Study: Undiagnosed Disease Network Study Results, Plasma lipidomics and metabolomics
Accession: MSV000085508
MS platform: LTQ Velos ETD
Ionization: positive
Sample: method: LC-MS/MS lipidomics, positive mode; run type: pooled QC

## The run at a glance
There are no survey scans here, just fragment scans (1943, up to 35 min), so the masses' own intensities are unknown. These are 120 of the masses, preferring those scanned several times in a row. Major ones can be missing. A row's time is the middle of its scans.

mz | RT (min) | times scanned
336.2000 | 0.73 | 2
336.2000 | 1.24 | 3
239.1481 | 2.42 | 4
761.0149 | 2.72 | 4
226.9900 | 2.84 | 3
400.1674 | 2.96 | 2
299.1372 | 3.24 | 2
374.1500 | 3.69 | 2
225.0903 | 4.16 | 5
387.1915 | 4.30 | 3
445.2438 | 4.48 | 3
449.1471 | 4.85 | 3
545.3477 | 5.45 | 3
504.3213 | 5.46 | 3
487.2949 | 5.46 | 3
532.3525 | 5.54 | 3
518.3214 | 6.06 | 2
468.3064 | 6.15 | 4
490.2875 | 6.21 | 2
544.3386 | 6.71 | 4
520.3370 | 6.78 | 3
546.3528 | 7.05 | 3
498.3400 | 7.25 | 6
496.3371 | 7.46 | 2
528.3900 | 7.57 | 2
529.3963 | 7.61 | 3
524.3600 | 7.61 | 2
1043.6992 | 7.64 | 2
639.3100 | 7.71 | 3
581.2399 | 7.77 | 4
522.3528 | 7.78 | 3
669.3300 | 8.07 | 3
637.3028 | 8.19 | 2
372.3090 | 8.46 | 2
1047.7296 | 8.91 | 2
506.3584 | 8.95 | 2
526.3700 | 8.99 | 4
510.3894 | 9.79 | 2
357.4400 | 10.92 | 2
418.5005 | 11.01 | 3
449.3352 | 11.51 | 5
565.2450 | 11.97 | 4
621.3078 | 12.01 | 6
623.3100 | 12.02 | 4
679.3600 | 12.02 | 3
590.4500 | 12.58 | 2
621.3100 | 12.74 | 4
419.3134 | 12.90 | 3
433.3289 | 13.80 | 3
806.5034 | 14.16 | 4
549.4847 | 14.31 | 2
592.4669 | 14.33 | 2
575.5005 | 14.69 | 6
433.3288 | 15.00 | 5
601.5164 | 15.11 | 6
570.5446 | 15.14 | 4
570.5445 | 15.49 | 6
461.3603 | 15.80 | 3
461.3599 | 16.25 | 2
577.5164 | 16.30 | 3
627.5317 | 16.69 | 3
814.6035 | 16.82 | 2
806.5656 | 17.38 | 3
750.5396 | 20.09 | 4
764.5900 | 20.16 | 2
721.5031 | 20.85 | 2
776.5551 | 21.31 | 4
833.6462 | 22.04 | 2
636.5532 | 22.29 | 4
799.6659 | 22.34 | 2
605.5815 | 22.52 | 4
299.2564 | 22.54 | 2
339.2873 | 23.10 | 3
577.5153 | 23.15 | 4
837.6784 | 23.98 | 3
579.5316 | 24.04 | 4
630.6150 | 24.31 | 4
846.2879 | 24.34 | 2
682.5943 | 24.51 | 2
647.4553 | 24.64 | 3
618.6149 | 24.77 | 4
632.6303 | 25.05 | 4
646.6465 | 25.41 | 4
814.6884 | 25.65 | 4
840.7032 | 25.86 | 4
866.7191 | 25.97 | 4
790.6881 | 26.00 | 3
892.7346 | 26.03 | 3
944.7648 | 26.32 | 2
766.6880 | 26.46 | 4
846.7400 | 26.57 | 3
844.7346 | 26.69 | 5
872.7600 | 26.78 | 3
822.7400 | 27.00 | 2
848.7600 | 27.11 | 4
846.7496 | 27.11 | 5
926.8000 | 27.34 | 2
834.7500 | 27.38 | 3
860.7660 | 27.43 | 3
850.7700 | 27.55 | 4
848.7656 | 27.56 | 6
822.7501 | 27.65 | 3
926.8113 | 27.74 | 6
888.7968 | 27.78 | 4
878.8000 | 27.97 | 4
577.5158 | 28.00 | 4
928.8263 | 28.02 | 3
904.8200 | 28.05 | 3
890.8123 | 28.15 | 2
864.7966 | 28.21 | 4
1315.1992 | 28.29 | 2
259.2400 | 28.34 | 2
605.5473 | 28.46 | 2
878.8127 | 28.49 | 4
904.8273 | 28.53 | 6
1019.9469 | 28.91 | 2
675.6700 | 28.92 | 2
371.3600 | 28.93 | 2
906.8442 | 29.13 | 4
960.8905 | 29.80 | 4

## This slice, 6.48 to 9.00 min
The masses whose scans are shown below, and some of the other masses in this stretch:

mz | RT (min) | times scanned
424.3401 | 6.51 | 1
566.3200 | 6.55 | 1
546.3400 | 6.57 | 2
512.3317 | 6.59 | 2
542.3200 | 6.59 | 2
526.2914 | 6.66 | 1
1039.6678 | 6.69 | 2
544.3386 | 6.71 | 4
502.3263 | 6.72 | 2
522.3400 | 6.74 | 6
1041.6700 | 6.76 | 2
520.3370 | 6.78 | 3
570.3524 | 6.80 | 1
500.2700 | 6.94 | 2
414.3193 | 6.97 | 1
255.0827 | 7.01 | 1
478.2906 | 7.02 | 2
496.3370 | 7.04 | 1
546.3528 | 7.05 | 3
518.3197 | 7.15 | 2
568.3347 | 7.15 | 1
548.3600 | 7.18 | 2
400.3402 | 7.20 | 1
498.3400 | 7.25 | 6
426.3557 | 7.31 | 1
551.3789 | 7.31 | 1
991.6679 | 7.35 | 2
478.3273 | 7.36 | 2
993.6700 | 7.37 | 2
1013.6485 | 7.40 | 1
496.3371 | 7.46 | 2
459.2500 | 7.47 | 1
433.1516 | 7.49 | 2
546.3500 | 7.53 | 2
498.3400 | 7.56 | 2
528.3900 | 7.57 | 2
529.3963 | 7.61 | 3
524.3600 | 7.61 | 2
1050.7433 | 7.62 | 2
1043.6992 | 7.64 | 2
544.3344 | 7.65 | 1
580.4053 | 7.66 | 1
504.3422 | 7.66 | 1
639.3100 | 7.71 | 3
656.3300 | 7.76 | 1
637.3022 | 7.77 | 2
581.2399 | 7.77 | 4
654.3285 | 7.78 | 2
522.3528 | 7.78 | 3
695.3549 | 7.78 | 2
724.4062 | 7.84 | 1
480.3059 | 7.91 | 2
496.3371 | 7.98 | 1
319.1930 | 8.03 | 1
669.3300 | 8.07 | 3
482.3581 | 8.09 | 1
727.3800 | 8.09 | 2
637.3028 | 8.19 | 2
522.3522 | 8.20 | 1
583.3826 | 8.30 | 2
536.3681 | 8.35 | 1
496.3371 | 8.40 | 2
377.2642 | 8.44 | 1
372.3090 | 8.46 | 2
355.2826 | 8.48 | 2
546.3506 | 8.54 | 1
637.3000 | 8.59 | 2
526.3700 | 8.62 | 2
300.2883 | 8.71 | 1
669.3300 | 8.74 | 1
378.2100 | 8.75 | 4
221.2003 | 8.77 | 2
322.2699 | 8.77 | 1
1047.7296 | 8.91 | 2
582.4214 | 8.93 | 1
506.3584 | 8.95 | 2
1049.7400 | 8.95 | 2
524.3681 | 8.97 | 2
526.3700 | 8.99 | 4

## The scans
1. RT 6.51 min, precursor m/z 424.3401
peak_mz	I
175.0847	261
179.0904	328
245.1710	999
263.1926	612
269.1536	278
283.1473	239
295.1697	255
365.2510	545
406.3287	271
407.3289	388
Ion formula probably C25H46NO4+.

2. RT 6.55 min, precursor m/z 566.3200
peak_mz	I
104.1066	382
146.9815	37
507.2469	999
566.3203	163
Probably LPC 20:4, C28H50NO7P, as [M+Na]+. Confidence 0.89.
Peak formulas, by exact mass: m/z 566.3203 precursor; m/z 507.2469 C25H41NaO7P+ (C3H9N lost); m/z 104.1066 C5H14NO+

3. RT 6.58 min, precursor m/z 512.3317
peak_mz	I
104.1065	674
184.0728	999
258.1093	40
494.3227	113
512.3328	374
Tentatively the lipid LPC 16:0;O (C24H50NO8P, [M+H]+). Confidence 0.97.
Peak formulas, by exact mass: m/z 512.3328 precursor; m/z 494.3227 C24H49NO7P+ (H2O lost); m/z 184.0728 C5H15NO4P+; m/z 104.1065 C5H14NO+

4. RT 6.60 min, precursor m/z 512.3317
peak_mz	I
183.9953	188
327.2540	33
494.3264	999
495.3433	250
Ion formula probably C24H51NO8P+. A better scan would help confirm this.

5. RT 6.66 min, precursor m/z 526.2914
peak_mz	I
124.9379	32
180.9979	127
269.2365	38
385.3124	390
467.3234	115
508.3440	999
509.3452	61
Ion formula probably C27H45NO7P+. A better scan would help confirm this.

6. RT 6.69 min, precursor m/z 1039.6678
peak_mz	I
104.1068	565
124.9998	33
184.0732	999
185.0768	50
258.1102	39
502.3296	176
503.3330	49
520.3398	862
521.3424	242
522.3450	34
Ion formula probably C52H101N2O14P2+. Confidence 0.84. Likely class: Glycerophospholipids.
Peak formulas, by exact mass: m/z 502.3296 C33H44NO3+; m/z 184.0732 C5H15NO4P+; m/z 104.1068 C5H14NO+

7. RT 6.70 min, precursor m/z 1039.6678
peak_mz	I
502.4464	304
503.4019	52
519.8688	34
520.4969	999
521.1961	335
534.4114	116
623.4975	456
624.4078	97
Ion formula probably C52H101N2O14P2+. A better scan would help confirm this. Some main peaks are unassigned, so the spectrum may be mixed.

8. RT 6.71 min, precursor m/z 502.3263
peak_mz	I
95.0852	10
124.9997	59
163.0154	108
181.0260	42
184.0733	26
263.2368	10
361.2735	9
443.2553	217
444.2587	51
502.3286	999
Probably LPC O-18:4, C26H48NO6P, as [M+H]+. Confidence 0.87.
Peak formulas, by exact mass: m/z 502.3286 precursor; m/z 443.2553 C23H40O6P+ (C3H9N lost); m/z 361.2735 C23H37O3+; m/z 263.2368 C18H31O+; m/z 184.0733 C5H15NO4P+; m/z 181.0260 C5H10O5P+; m/z 163.0154 C5H8O4P+; m/z 124.9997 C2H6O4P+; m/z 95.0852 C7H11+

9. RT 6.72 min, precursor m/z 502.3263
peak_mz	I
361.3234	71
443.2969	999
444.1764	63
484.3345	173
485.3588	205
Ion formula probably C26H49NO6P+. A better scan would help confirm this. Some main peaks are unassigned, so the spectrum may be mixed.

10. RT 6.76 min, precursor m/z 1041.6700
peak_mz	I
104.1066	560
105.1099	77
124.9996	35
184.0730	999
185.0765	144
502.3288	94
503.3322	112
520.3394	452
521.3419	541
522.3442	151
Ion formula probably C52H101N2O14P2+. The selected precursor is its M+2 isotope peak. Confidence 0.70.

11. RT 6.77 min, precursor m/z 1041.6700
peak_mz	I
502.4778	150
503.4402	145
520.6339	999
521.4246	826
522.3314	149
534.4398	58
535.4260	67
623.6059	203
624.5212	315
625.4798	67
Ion formula probably C52H101N2O14P2+. The selected precursor is its M+2 isotope peak.

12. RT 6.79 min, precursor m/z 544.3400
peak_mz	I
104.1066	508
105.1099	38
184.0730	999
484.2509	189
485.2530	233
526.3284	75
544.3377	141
Ranked ion formulas (unconfirmed): C35H46NO4+ 0.65. Assuming C35H46NO4+: fragments: 526.3284 C35H44NO3+, 104.1066 C5H14NO+.

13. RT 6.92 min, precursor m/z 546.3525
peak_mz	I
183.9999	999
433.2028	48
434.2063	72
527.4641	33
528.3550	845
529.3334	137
Tentatively the lipid LPC 20:3 (C28H52NO7P, [M+H]+). A better scan would help confirm this. Confidence 0.68.
Peak formulas, by exact mass: m/z 183.9999 C3H7NO6P+

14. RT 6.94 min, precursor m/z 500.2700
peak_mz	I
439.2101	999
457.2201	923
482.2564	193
Ion formula C23H44NNaO7P+; adduct and structure open. A better scan would help confirm this.

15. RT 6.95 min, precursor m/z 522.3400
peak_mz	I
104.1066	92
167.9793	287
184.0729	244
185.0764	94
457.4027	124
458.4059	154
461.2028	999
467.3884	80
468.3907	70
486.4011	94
Ion formula probably C29H48NO7+. This spectrum alone may not be enough to confirm it. Some main peaks are unassigned, so the spectrum may be mixed.

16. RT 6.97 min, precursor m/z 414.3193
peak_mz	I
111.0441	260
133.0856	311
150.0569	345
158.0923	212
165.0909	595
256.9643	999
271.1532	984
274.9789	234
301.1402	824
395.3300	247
Low-mass fragments fit 165.0909 C10H13O2+, 158.0923 C6H12N3O2+, 133.0856 C6H13O3+, 111.0441 C6H7O2+. Possible markers: 133.0856 (polyethylene glycol unit).

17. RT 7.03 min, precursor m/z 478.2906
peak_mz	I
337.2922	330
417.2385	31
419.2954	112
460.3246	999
Ion formula C23H45NO7P+; adduct and structure open. A better scan would help confirm this. Some main peaks are unassigned, so the spectrum may be mixed.

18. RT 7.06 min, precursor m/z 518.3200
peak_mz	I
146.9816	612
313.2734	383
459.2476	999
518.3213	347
Tentatively the lipid LPC 16:0 (C24H50NO7P, [M+Na]+). Confidence 0.64.
Peak formulas, by exact mass: m/z 518.3213 precursor; m/z 459.2476 C21H41NaO7P+ (C3H9N lost); m/z 313.2734 C19H37O3+; m/z 146.9816 C2H5NaO4P+

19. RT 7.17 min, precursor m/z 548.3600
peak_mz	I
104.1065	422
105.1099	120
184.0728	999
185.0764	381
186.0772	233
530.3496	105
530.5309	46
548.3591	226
Tentatively the lipid LPC 20:3 (C28H52NO7P, [M+H]+). The selected precursor is its M+2 isotope peak. Confidence 0.54.

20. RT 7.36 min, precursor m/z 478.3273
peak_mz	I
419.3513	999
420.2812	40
Ion formula C24H49NO6P+; adduct and structure open. A better scan would help confirm this.

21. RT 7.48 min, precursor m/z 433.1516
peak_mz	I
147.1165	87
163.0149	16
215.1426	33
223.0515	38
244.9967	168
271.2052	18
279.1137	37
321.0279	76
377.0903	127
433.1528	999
Losses from the precursor: C4H8 to 377.0903. Low-mass fragments fit 147.1165 C11H15+. Ranked ion formulas (unconfirmed): C19H31O7P2+ 0.44; C24H27NaO4P+ 0.15.

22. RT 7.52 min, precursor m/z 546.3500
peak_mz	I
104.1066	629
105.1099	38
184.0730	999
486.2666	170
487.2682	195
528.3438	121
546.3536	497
Tentatively the lipid LPC 20:3 (C28H52NO7P, [M+H]+). Confidence 0.70.
Peak formulas, by exact mass: m/z 546.3536 precursor; m/z 528.3438 C28H51NO6P+ (H2O lost); m/z 184.0730 C5H15NO4P+; m/z 104.1066 C5H14NO+

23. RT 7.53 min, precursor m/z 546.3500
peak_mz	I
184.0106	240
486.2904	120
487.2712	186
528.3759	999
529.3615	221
Ion formula probably C26H54NNaO7P+. Some main peaks are unassigned, so the spectrum may be mixed.

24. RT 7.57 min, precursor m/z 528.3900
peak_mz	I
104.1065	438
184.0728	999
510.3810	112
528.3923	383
Losses from the precursor: H2O to 510.3810. Low-mass fragments fit 104.1065 C5H14NO+. Possible markers: 104.1065 (choline). Ranked ion formulas (unconfirmed): C28H55N3O4P+ 0.11.

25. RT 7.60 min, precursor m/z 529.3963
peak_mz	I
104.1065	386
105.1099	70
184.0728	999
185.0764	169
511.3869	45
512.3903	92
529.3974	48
Ranked ion formulas (unconfirmed): C32H53N2O4+ 0.61; C25H58N2O7P+ 0.14. Assuming C32H53N2O4+: fragments: 511.3869 C32H51N2O3+, 104.1065 C5H14NO+.

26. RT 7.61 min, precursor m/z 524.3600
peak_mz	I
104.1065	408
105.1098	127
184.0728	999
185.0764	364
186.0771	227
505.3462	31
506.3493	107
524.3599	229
Ion formula probably C26H53NO7P+. The selected precursor is its M+2 isotope peak. Confidence 0.83.

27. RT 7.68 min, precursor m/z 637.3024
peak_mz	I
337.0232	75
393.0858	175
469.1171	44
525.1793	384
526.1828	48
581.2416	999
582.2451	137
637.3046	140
Ion formula probably C33H51O8P2+. Confidence 0.58.
Peak formulas, by exact mass: m/z 637.3046 precursor; m/z 581.2416 C29H43O8P2+ (C4H8 lost); m/z 525.1793 C25H35O8P2+; m/z 469.1171 C21H27O8P2+; m/z 393.0858 C15H23O8P2+; m/z 337.0232 C11H15O8P2+
Candidates for C33H50O8P2 [M+H]+, with the chance of each: CC(C)(C)c1ccc(OP2(=O)OCC3(CO2)COP(=O)(Oc2ccc(C(C)(C)C)cc2C(C)(C)C)OC3)c(C(C)(C)C)c1 (0.47); other (0.53)

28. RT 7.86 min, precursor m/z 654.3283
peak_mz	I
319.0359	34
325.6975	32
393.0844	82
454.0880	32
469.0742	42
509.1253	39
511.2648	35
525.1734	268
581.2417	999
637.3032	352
Likely formula C33H50O8P2 ([M+NH4]+, ion C33H54NO8P2+). A better scan would help confirm this. Confidence 0.74.
Peak formulas, by exact mass: m/z 637.3032 C33H51O8P2+ (NH3 lost); m/z 581.2417 C29H43O8P2+ (C4H11N lost); m/z 393.0844 C15H23O8P2+
Candidates for C33H50O8P2 [M+NH4]+, with the chance of each: CC(C)(C)c1ccc(OP2(=O)OCC3(CO2)COP(=O)(Oc2ccc(C(C)(C)C)cc2C(C)(C)C)OC3)c(C(C)(C)C)c1 (0.28); other (0.72)

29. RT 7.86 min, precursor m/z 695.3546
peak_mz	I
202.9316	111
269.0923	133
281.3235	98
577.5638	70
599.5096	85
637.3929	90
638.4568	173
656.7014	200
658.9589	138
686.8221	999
Ion formula probably C35H57N2O8P2+. This ion alone may not settle the call. Some main peaks are unassigned, so the spectrum may be mixed.

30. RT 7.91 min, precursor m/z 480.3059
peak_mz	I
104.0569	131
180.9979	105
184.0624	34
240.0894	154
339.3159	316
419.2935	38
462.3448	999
Ion formula probably C23H47NO7P+. A better scan would help confirm this.

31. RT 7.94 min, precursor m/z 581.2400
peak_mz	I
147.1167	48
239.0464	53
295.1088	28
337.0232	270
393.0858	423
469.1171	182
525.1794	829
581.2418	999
Losses from the precursor: C4H8 to 525.1794. Low-mass fragments fit 147.1167 C11H15+. Ranked ion formulas (unconfirmed): C29H43O8P2+ 0.20.

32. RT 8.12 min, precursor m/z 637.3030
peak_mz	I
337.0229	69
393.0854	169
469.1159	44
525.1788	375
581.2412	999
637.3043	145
Ion formula probably C33H51O8P2+. This ion alone may not settle the call. Confidence 0.69.
Peak formulas, by exact mass: m/z 637.3043 precursor; m/z 581.2412 C29H43O8P2+ (C4H8 lost); m/z 525.1788 C25H35O8P2+; m/z 469.1159 C21H27O8P2+; m/z 393.0854 C15H23O8P2+; m/z 337.0229 C11H15O8P2+

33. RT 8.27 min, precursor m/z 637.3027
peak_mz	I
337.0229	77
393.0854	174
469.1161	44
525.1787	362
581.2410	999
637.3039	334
Level 4: C29H48O15 | [M+H]+.
Peak formulas, by exact mass: m/z 637.3039 precursor; m/z 581.2410 C25H41O15+ (C4H8 lost); m/z 525.1787 C21H33O15+; m/z 469.1161 C17H25O15+; m/z 393.0854 C11H21O15+

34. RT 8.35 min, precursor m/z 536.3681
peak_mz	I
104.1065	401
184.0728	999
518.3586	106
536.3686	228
Lipid: LPC 19:1 (C27H54NO7P, [M+H]+).
Peak formulas, by exact mass: m/z 536.3686 precursor; m/z 518.3586 C27H53NO6P+ (H2O lost); m/z 184.0728 C5H15NO4P+; m/z 104.1065 C5H14NO+

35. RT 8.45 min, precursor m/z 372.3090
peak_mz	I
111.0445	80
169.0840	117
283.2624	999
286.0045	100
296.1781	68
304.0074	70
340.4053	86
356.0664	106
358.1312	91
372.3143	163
Ion formula probably C21H42NO4+. A better scan would help confirm this. Confidence 0.82.
Peak formulas, by exact mass: m/z 283.2624 C18H35O2+ (C3H7NO2 lost); m/z 111.0445 C6H7O2+

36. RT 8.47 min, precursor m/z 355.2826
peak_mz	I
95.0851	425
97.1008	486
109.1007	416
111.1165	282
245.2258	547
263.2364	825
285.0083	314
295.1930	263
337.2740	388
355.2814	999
C21H38O4, [M+H]+: MG 18:2 or an isomer (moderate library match). Class: monoacylglycerol.
Peak formulas, by exact mass: m/z 355.2814 precursor; m/z 263.2364 C18H31O+ (C3H8O3 lost); m/z 245.2258 C18H29+; m/z 111.1165 C8H15+; m/z 109.1007 C8H13+; m/z 97.1008 C7H13+; m/z 95.0851 C7H11+

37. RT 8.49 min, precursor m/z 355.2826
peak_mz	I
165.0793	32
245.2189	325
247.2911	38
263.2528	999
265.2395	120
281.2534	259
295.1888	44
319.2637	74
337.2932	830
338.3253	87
Ion formula C21H39O4+; adduct and structure open. A better scan would help confirm this. Some main peaks are unassigned, so the spectrum may be mixed.

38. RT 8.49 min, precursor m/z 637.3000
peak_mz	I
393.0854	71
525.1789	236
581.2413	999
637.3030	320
[M+H]+ of C33H50O8P2; best candidate, uncertain: CC(C)(C)c1ccc(OP2(=O)OCC3(CO2)COP(=O)(Oc2ccc(C(C)(C)C)cc2C(C)(C)C)OC3)c(C(C)(C)C)c1. A better scan would help confirm this. Confidence 0.58.
Peak formulas, by exact mass: m/z 637.3030 precursor; m/z 581.2413 C29H43O8P2+ (C4H8 lost); m/z 525.1789 C25H35O8P2+; m/z 393.0854 C15H23O8P2+
Candidates for C33H50O8P2 [M+H]+, with the chance of each: CC(C)(C)c1ccc(OP2(=O)OCC3(CO2)COP(=O)(Oc2ccc(C(C)(C)C)cc2C(C)(C)C)OC3)c(C(C)(C)C)c1 (0.58); other (0.42)

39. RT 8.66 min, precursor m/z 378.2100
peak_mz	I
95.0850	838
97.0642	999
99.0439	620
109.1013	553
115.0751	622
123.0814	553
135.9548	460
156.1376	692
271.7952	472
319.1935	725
Ion formula probably C17H32NO8+. This spectrum alone may not be enough to confirm it. Confidence 0.59.
Peak formulas, by exact mass: m/z 156.1376 C9H18NO+; m/z 115.0751 C6H11O2+; m/z 109.1013 C8H13+; m/z 99.0439 C5H7O2+; m/z 97.0642 C6H9O+; m/z 95.0850 C7H11+

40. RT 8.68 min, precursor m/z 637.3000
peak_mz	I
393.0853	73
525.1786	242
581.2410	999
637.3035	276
[M+H]+ of C33H50O8P2; best candidate, uncertain: CC(C)(C)c1ccc(OP2(=O)OCC3(CO2)COP(=O)(Oc2ccc(C(C)(C)C)cc2C(C)(C)C)OC3)c(C(C)(C)C)c1. A better scan would help confirm this. Confidence 0.51.
Peak formulas, by exact mass: m/z 637.3035 precursor; m/z 581.2410 C29H43O8P2+ (C4H8 lost); m/z 525.1786 C25H35O8P2+; m/z 393.0853 C15H23O8P2+
Candidates for C33H50O8P2 [M+H]+, with the chance of each: CC(C)(C)c1ccc(OP2(=O)OCC3(CO2)COP(=O)(Oc2ccc(C(C)(C)C)cc2C(C)(C)C)OC3)c(C(C)(C)C)c1 (0.51); other (0.49)

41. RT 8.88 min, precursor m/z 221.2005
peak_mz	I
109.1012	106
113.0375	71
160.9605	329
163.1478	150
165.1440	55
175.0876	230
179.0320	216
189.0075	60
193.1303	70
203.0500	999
Low-mass fragments fit 163.1478 C12H19+, 109.1012 C8H13+.

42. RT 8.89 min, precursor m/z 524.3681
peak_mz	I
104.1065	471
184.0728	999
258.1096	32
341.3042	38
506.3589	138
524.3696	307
Lipid: LPC 18:0 (C26H54NO7P, [M+H]+).
Peak formulas, by exact mass: m/z 524.3696 precursor; m/z 506.3589 C26H53NO6P+ (H2O lost); m/z 184.0728 C5H15NO4P+; m/z 104.1065 C5H14NO+

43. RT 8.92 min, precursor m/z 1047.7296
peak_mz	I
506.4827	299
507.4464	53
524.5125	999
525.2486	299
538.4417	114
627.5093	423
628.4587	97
Comes out with scan 42, and the two masses fit one molecule, C26H54NO7P, as [M+H]+ there and [2M+H]+ here. That would make the ion C52H109N2O14P2+.

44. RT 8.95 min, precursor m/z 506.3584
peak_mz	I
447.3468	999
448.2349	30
Lipid LPC O-18:2 (C26H52NO6P, [M+H]+); chains and positions are not fixed. A better scan would help confirm this. Confidence 0.90.

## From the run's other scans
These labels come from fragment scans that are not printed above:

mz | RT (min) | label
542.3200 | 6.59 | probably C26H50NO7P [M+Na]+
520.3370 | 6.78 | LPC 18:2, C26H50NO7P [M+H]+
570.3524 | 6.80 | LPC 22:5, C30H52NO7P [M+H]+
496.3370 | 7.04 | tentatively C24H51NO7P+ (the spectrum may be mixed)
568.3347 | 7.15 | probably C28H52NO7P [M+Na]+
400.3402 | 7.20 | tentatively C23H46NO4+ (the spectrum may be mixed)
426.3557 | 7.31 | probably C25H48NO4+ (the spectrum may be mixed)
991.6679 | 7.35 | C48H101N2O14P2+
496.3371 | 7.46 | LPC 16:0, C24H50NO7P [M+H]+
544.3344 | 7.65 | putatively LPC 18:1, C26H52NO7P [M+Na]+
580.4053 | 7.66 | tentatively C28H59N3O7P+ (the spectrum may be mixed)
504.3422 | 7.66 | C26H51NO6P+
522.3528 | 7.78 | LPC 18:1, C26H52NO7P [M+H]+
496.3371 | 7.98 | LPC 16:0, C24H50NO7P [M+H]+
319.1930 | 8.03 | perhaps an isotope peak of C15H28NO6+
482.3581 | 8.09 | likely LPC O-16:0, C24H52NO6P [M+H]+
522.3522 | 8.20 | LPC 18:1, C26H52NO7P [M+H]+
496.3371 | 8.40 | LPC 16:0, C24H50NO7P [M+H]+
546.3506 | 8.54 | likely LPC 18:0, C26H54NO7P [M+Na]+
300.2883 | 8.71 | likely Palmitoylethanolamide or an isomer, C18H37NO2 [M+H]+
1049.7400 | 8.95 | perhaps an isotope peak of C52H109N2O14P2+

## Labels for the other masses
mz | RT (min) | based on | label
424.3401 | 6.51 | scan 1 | tentatively C25H46NO4+
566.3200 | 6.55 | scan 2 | likely LPC 20:4, C28H50NO7P [M+Na]+
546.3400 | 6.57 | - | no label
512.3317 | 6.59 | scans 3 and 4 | tentatively LPC 16:0;O, C24H50NO8P [M+H]+
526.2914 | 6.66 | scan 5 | tentatively C27H45NO7P+
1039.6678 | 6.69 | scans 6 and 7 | tentatively C52H101N2O14P2+
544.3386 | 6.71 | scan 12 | no label
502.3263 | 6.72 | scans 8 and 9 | likely LPC O-18:4, C26H48NO6P [M+H]+
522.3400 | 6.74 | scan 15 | tentatively C29H48NO7+ (the spectrum may be mixed)
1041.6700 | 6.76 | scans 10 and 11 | perhaps an isotope peak of C52H101N2O14P2+
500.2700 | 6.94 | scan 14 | probably C23H44NNaO7P+
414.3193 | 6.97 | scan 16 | no label
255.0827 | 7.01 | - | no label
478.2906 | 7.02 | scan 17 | probably C23H45NO7P+ (the spectrum may be mixed)
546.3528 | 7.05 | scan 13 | tentatively LPC 20:3, C28H52NO7P [M+H]+
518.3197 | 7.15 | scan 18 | tentatively LPC 16:0, C24H50NO7P [M+Na]+
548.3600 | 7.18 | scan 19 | perhaps an isotope peak of C28H53NO7P+
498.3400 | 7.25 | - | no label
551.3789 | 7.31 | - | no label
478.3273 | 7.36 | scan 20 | probably C24H49NO6P+
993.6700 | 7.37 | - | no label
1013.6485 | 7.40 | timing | probably [2M+Na]+ of the molecule that gives 496.3371 (LPC 16:0)
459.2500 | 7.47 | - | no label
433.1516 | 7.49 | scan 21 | no label
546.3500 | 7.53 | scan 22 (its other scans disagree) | tentatively LPC 20:3, C28H52NO7P [M+H]+
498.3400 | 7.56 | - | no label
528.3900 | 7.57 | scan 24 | no label
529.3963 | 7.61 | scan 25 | no label
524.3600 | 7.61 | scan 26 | perhaps an isotope peak of C26H53NO7P+
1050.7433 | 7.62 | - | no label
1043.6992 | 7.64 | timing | probably [2M+H]+ of the molecule that gives 544.3344 (putatively LPC 18:1)
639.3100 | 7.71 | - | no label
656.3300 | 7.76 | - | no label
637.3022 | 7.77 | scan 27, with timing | probably [M+H]+ of the molecule that gives 654.3285 (C33H50O8P2)
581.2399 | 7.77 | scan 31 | no label
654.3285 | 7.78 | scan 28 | probably C33H50O8P2 [M+NH4]+
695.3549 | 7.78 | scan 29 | tentatively C35H57N2O8P2+ (the spectrum may be mixed)
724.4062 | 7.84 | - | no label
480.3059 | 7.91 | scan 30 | tentatively C23H47NO7P+
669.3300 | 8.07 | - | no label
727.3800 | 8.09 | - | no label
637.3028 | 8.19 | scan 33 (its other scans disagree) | probably C29H48O15 [M+H]+
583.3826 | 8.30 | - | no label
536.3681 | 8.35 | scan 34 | LPC 19:1, C27H54NO7P [M+H]+
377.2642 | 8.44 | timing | probably [M+Na]+ of the molecule that gives 355.2826 (tentatively MG 18:2 or an isomer)
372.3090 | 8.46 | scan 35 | tentatively C21H42NO4+
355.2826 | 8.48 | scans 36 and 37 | tentatively MG 18:2 or an isomer, C21H38O4 [M+H]+
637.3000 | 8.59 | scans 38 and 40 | tentatively CC(C)(C)c1ccc(OP2(=O)OCC3(CO2)COP(=O)(Oc2ccc(C(C)(C)C)cc2C(C)(C)C)OC3)c(C(C)(C)C)c1, C33H50O8P2 [M+H]+, usually a lab contaminant
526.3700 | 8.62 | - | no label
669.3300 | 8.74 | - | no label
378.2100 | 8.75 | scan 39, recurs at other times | tentatively C17H32NO8+ (perhaps background, or a peak's tail)
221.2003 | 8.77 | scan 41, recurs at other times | no label (perhaps background, or a peak's tail)
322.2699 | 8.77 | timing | probably [M+Na]+ of the molecule that gives 300.2883 (likely Palmitoylethanolamide or an isomer)
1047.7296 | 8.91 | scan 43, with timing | probably [2M+H]+ of the molecule that gives 524.3681 (LPC 18:0)
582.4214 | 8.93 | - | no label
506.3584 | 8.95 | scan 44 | likely LPC O-18:2, C26H52NO6P [M+H]+
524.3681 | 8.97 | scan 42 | LPC 18:0, C26H54NO7P [M+H]+
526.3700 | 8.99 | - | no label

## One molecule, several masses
- At 7.46 min, 2 masses probably come from one molecule, LPC 16:0 (C24H50NO7P): 496.3371 [M+H]+ and 1013.6485 [2M+Na]+.
- At 7.65 min, 2 masses probably come from one molecule, putatively LPC 18:1 (C26H52NO7P): 544.3344 [M+Na]+ and 1043.6992 [2M+H]+.
- At 7.78 min, 2 masses probably come from one molecule, C33H50O8P2: 654.3285 [M+NH4]+ and 637.3022 [M+H]+.
- At 8.48 min, 2 masses probably come from one molecule, tentatively MG 18:2 or an isomer (C21H38O4): 355.2826 [M+H]+ and 377.2642 [M+Na]+.
- At 8.71 min, 2 masses probably come from one molecule, likely Palmitoylethanolamide or an isomer (C18H37NO2): 300.2883 [M+H]+ and 322.2699 [M+Na]+.
- At 8.97 min, 2 masses probably come from one molecule, LPC 18:0 (C26H54NO7P): 524.3681 [M+H]+ and 1047.7296 [2M+H]+.